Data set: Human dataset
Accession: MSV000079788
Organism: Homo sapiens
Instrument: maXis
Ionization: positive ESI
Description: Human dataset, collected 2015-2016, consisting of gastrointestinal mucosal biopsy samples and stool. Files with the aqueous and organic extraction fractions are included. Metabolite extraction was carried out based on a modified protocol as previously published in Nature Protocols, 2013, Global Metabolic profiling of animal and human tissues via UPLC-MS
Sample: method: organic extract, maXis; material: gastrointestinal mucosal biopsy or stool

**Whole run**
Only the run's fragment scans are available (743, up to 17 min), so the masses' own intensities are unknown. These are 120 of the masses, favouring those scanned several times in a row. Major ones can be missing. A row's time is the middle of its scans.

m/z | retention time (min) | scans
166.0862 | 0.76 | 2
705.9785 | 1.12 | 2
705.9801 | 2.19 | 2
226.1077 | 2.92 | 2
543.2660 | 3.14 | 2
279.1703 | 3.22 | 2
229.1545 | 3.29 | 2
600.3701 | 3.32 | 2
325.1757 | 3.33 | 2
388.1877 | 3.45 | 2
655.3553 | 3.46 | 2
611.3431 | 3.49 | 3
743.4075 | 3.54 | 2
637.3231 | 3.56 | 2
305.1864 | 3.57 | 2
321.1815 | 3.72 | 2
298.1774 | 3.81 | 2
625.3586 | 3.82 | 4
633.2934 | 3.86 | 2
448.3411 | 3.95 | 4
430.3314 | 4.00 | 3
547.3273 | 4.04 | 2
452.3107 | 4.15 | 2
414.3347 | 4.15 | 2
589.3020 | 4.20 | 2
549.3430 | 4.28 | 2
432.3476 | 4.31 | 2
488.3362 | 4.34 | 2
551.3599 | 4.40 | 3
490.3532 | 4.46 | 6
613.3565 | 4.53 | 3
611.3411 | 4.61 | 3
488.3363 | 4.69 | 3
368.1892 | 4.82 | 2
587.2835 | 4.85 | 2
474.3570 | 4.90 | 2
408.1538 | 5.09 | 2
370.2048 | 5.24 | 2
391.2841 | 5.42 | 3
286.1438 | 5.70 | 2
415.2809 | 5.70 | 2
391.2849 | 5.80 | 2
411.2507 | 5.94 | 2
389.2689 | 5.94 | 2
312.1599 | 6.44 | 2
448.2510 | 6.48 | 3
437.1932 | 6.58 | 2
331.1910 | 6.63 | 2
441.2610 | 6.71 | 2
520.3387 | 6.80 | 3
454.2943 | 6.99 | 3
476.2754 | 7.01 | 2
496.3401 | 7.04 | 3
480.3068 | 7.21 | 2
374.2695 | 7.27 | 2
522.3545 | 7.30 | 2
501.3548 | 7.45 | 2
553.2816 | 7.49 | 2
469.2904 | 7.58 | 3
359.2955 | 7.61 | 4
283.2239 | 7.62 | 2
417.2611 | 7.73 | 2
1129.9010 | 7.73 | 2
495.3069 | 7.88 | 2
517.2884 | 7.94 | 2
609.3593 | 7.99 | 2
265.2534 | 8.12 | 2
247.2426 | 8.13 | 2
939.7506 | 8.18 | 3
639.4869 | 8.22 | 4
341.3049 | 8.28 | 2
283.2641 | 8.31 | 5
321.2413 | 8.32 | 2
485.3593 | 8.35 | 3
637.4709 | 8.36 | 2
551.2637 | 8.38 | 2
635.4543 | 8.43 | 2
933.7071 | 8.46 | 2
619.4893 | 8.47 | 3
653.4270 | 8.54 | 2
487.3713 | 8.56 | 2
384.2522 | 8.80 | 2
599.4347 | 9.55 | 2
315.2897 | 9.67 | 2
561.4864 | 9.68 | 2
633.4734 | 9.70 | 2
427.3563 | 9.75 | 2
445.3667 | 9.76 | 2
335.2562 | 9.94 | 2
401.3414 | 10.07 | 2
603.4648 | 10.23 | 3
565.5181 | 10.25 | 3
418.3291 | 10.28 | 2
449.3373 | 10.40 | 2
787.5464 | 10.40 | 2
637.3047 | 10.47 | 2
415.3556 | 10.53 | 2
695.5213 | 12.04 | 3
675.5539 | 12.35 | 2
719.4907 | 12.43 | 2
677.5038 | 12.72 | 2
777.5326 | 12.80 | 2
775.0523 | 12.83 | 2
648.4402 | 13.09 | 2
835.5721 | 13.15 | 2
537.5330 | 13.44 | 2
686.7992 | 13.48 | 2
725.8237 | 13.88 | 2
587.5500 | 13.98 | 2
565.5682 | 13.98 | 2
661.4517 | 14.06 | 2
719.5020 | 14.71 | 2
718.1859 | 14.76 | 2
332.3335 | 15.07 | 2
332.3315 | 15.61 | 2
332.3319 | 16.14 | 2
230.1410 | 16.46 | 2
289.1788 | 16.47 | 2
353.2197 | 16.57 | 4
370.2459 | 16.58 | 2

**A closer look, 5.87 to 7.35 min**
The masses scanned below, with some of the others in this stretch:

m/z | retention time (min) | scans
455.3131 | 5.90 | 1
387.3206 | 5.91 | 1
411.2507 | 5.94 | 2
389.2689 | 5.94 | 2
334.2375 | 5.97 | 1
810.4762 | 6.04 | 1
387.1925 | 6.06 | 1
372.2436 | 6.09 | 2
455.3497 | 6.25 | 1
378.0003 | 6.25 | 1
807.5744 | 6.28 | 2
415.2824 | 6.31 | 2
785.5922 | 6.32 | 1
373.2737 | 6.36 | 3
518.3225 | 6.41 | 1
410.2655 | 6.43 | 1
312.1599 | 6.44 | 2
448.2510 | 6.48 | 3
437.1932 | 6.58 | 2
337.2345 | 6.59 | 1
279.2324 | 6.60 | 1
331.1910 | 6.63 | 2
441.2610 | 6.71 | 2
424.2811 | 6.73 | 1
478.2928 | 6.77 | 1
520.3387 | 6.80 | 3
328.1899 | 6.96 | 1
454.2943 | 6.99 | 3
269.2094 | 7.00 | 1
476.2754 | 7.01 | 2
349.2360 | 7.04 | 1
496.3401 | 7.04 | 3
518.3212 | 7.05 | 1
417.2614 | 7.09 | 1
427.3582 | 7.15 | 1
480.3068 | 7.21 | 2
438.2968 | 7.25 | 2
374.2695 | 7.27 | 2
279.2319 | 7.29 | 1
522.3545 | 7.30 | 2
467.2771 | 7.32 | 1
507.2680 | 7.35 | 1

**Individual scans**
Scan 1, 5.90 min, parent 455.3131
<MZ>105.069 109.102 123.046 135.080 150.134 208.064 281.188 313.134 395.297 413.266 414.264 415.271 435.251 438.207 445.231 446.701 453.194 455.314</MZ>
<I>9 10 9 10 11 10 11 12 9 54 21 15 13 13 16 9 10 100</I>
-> Neutral losses: C3H6 to 413.266. Low-mass fragments fit 109.102 C8H13+. No formula scored well. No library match.

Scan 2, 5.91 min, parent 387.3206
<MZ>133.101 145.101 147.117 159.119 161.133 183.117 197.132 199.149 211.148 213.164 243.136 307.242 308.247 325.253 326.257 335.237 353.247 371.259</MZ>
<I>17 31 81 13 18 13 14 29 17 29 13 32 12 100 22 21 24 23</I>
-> Low-mass fragments fit 161.133 C12H17+, 147.117 C11H15+, 145.101 C11H13+, 133.101 C10H13+. No formula scored well. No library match.

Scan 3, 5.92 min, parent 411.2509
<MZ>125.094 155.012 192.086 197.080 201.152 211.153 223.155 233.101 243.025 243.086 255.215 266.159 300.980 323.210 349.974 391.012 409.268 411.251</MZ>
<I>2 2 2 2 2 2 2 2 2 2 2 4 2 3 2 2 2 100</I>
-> Composition C24H36NaO4+; not identified further. Another ion of the same compound would help confirm this.

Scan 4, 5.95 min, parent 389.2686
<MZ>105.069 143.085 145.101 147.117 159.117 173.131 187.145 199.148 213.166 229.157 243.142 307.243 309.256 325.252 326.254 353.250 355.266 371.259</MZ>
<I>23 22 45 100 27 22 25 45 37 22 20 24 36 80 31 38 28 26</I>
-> Composition C24H37O4+; not identified further. Likely class: Steroids and steroid derivatives.
Peak assignments:
m/z 105.069 C8H9+
m/z 143.085 C11H11+
m/z 145.101 C11H13+
m/z 147.117 C11H15+
m/z 159.117 C12H15+
m/z 173.131 C13H17+
m/z 199.148 C15H19+
m/z 229.157 C16H21O+
m/z 307.243 C23H31+
m/z 309.256 C23H33+
m/z 325.252 C23H33O+
m/z 371.259 C24H35O3+

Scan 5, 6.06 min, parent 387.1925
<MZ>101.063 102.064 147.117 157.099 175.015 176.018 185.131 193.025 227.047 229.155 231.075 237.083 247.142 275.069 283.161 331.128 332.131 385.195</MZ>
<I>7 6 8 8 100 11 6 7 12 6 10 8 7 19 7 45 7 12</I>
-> Best ion formula, uncertain: C21H27N2O5+.

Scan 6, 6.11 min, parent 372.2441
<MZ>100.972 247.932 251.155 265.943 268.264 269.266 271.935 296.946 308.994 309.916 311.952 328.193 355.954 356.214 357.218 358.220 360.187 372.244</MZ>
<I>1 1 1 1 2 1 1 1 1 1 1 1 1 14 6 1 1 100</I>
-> Best ion formula, uncertain: C25H30N3+. A better scan would help confirm this.
Peak assignments:
m/z 251.155 C17H19N2+
m/z 356.214 C24H26N3+
m/z 372.244 C25H30N3+ precursor

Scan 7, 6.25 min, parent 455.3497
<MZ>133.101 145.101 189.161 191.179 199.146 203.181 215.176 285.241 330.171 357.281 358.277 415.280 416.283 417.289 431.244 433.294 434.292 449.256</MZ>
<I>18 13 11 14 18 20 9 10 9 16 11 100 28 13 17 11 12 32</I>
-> Best ion formula, uncertain: C30H47O3+. Much of the strong signal is not assigned to this ion.

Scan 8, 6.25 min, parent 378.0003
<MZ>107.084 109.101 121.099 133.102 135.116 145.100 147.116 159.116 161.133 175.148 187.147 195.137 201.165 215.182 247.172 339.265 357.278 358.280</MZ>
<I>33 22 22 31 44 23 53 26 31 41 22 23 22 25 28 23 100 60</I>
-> Low-mass fragments fit 161.133 C12H17+, 147.116 C11H15+, 135.116 C10H15+, 133.102 C10H13+, 109.101 C8H13+. No formula scored well. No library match.

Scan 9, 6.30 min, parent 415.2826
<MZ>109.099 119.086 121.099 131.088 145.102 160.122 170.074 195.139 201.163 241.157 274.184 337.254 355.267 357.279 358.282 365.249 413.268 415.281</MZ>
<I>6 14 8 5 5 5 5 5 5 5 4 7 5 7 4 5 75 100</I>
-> Best ion formula, uncertain: C26H39O4+.

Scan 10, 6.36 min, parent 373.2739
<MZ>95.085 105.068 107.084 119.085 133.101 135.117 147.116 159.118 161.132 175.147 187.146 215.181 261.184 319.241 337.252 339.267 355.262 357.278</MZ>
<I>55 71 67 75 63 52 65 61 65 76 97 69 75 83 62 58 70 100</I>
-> Composition C24H37O3+; not identified further. Likely class: Steroids and steroid derivatives. May be an in-source fragment.
Peak assignments:
m/z 95.085 C7H11+
m/z 107.084 C8H11+
m/z 119.085 C9H11+
m/z 133.101 C10H13+
m/z 135.117 C10H15+
m/z 147.116 C11H15+
m/z 161.132 C12H17+
m/z 175.147 C13H19+
m/z 187.146 C14H19+
m/z 261.184 C17H25O2+
m/z 319.241 C24H31+
m/z 337.252 C24H33O+
m/z 355.262 C24H35O2+

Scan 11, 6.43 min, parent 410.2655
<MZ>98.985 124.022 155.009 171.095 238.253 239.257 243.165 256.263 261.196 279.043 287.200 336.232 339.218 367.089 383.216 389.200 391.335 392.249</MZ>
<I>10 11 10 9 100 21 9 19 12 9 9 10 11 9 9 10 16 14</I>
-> Best ion formula, uncertain: C19H41NO6P+.
Peak assignments:
m/z 98.985 H4O4P+
m/z 155.009 C3H8O5P+
m/z 238.253 C16H32N+
m/z 256.263 C16H34NO+

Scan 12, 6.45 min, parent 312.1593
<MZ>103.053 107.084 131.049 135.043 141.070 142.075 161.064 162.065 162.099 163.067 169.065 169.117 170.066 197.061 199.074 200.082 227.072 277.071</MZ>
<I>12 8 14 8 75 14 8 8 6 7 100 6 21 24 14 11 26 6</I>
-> Composition C19H22NO3+; not identified further. Likely class: Benzodioxoles.
Peak assignments:
m/z 103.053 C8H7+
m/z 107.084 C8H11+
m/z 131.049 C9H7O+
m/z 135.043 C8H7O2+
m/z 141.070 C11H9+
m/z 169.065 C12H9O+
m/z 199.074 C13H11O2+

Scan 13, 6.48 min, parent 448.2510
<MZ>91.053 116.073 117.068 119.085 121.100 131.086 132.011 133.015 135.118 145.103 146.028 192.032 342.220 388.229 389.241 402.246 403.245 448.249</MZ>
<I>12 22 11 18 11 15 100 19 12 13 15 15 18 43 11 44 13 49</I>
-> Neutral losses: CH2O2 to 402.246, C2H4O2 to 388.229. Low-mass fragments fit 119.085 C9H11+. No formula scored well. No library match.

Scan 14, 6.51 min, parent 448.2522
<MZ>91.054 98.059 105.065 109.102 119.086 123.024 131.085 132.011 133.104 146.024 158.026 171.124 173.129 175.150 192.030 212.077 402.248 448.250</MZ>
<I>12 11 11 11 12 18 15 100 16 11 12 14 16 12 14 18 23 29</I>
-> Neutral losses: CH2O2 to 402.248. Low-mass fragments fit 119.086 C9H11+, 109.102 C8H13+, 91.054 C7H7+. Ranked ion formulas (unconfirmed): C25H38NO4S+ 0.21. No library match.

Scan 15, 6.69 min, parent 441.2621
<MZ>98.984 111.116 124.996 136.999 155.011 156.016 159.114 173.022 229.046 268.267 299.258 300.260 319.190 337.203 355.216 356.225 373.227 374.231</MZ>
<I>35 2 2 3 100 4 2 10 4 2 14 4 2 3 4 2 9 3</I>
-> Best ion formula, uncertain: C20H42O8P+.
Peak assignments:
m/z 98.984 H4O4P+
m/z 155.011 C3H8O5P+
m/z 229.046 C6H14O7P+
m/z 299.258 C18H35O3+

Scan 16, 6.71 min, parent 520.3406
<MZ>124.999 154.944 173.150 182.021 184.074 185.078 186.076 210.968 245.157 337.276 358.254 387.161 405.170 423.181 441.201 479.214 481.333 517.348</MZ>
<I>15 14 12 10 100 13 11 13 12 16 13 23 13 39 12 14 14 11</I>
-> Best ion formula, uncertain: C26H51NO7P+.

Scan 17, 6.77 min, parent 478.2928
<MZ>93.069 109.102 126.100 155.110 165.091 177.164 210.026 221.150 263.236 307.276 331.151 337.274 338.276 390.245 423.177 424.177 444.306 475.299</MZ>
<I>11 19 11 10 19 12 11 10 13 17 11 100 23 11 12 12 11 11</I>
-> Tentatively the lipid LPE 18:2 (C23H44NO7P, [M+H]+).
Peak assignments:
m/z 93.069 C7H9+
m/z 165.091 C10H13O2+
m/z 177.164 C13H21+
m/z 263.236 C18H31O+
m/z 337.274 C21H37O3+

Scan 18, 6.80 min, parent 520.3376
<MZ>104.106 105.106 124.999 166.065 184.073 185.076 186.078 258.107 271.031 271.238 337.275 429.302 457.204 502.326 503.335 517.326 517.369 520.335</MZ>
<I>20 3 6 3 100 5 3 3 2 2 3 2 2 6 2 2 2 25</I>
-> lysophosphatidylcholine; LPC 18:2; C26H50NO7P; [M+H]+.
Peak assignments:
m/z 104.106 C5H14NO+
m/z 124.999 C2H6O4P+
m/z 184.073 C5H15NO4P+
m/z 502.326 C26H49NO6P+
m/z 520.335 C26H51NO7P+ precursor

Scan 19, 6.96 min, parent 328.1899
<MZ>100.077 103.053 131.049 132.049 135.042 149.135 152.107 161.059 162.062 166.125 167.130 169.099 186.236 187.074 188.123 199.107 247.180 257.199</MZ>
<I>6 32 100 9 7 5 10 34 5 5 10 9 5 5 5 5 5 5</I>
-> Composition C20H26NO3+; not identified further. Likely class: Benzodioxoles.
Peak assignments:
m/z 100.077 C5H10NO+
m/z 103.053 C8H7+
m/z 131.049 C9H7O+
m/z 135.042 C8H7O2+
m/z 152.107 C9H14NO+
m/z 161.059 C10H9O2+
m/z 187.074 C12H11O2+

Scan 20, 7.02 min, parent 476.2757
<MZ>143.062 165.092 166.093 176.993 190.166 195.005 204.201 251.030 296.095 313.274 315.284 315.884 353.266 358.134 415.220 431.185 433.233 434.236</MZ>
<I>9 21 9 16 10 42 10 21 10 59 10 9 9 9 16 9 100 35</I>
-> Tentatively the lipid LPE 16:0 (C21H44NO7P, [M+Na]+).
Peak assignments:
m/z 165.092 C10H13O2+
m/z 313.274 C19H37O3+
m/z 353.266 C19H38NaO4+
m/z 415.220 C19H37NaO6P+
m/z 433.233 C19H39NaO7P+

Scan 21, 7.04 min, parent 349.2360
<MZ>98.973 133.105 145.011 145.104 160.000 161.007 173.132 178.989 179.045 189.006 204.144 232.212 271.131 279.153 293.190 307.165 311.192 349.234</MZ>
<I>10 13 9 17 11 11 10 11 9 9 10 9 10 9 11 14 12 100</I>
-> Best ion formula, uncertain: C21H33O4+.

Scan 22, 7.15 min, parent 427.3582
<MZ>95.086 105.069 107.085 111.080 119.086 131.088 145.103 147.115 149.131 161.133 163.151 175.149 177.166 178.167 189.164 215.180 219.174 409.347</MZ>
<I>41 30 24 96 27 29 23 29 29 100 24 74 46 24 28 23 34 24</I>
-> Composition C29H47O2+; not identified further.

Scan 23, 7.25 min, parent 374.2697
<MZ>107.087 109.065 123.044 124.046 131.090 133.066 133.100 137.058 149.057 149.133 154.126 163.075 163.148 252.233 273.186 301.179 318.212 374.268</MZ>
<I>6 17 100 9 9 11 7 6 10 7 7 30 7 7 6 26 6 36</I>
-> Best ion formula, uncertain: C23H36NO3+.
Peak assignments:
m/z 109.065 C7H9O+
m/z 123.044 C7H7O2+
m/z 133.066 C9H9O+
m/z 133.100 C10H13+
m/z 137.058 C8H9O2+
m/z 149.133 C11H17+
m/z 163.075 C10H11O2+
m/z 163.148 C12H19+
m/z 252.233 C16H30NO+
m/z 273.186 C18H25O2+
m/z 301.179 C19H25O3+
m/z 374.268 C23H36NO3+ precursor

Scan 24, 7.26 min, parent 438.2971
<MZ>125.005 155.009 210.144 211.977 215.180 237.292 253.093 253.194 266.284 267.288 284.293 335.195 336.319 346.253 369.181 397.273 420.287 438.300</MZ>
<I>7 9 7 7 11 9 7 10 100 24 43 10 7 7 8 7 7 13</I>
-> Tentatively the lipid LPE O-16:1 (C21H44NO6P, [M+H]+).
Peak assignments:
m/z 155.009 C3H8O5P+
m/z 215.180 C16H23+
m/z 266.284 C18H36N+
m/z 284.293 C18H38NO+
m/z 335.195 C16H32O5P+
m/z 397.273 C19H42O6P+
m/z 420.287 C21H43NO5P+
m/z 438.300 C21H45NO6P+ precursor

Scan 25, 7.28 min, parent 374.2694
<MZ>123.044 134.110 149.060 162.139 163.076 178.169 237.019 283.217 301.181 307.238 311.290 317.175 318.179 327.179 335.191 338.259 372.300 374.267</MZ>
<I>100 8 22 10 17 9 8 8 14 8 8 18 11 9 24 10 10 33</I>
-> Best ion formula, uncertain: C23H36NO3+.
Peak assignments:
m/z 123.044 C7H7O2+
m/z 149.060 C9H9O2+
m/z 163.076 C10H11O2+
m/z 374.267 C23H36NO3+ precursor

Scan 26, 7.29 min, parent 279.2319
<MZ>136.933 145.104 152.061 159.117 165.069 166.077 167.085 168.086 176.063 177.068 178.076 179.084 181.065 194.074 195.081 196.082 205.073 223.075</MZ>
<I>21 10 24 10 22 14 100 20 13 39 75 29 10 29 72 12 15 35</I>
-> Best ion formula, uncertain: C18H31O2+. The call may need more than this one scan. Much of the strong signal is not assigned to this ion.

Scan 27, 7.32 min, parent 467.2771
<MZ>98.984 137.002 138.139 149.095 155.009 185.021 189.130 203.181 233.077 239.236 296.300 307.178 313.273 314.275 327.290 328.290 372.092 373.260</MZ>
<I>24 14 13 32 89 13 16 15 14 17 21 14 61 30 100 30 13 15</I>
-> No formula scored well. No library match.

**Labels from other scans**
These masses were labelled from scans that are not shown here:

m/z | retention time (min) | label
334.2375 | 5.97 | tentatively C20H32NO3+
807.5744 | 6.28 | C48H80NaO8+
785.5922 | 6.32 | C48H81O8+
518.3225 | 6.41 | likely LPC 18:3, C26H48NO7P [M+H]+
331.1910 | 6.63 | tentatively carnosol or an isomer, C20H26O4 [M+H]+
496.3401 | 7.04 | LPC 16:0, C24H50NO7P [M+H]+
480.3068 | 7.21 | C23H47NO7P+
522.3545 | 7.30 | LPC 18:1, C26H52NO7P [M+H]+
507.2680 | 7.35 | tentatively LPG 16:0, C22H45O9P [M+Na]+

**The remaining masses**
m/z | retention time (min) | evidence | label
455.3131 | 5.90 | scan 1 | unassigned
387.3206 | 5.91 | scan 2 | unassigned
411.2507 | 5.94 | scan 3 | probably C24H36NaO4+
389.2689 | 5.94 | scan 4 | C24H37O4+
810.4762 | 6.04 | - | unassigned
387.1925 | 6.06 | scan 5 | tentatively C21H27N2O5+
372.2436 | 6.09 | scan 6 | tentatively C25H30N3+
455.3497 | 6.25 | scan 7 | tentatively C30H47O3+ (the spectrum may be mixed)
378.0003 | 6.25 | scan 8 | unassigned
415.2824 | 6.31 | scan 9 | tentatively C26H39O4+
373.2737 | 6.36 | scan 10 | C24H37O3+
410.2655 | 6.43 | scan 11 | tentatively C19H41NO6P+
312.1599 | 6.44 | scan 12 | C19H22NO3+
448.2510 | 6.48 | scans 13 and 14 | unassigned
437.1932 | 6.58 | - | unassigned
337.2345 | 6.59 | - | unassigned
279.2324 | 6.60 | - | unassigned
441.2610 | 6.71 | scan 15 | tentatively C20H42O8P+
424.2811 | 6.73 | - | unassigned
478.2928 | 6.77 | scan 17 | tentatively LPE 18:2, C23H44NO7P [M+H]+
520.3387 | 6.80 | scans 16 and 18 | LPC 18:2, C26H50NO7P [M+H]+
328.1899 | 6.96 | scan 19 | C20H26NO3+
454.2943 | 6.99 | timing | probably [M+H]+ of the molecule that gives 476.2754 (tentatively LPE 16:0)
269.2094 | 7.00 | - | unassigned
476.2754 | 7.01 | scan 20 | tentatively LPE 16:0, C21H44NO7P [M+Na]+
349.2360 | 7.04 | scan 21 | tentatively C21H33O4+
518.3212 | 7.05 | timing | probably [M+Na]+ of the molecule that gives 496.3401 (LPC 16:0)
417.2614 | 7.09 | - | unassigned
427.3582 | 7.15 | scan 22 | probably C29H47O2+
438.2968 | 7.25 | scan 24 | tentatively LPE O-16:1, C21H44NO6P [M+H]+
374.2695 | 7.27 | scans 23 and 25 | tentatively C23H36NO3+
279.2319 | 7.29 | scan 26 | tentatively C18H31O2+ (the spectrum may be mixed)
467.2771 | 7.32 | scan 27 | unassigned

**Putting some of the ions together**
- At 7.01 min, 2 masses probably come from one molecule, tentatively LPE 16:0 (C21H44NO7P): 476.2754 [M+Na]+ and 454.2943 [M+H]+.
- At 7.04 min, 2 masses probably come from one molecule, LPC 16:0 (C24H50NO7P): 496.3401 [M+H]+ and 518.3212 [M+Na]+.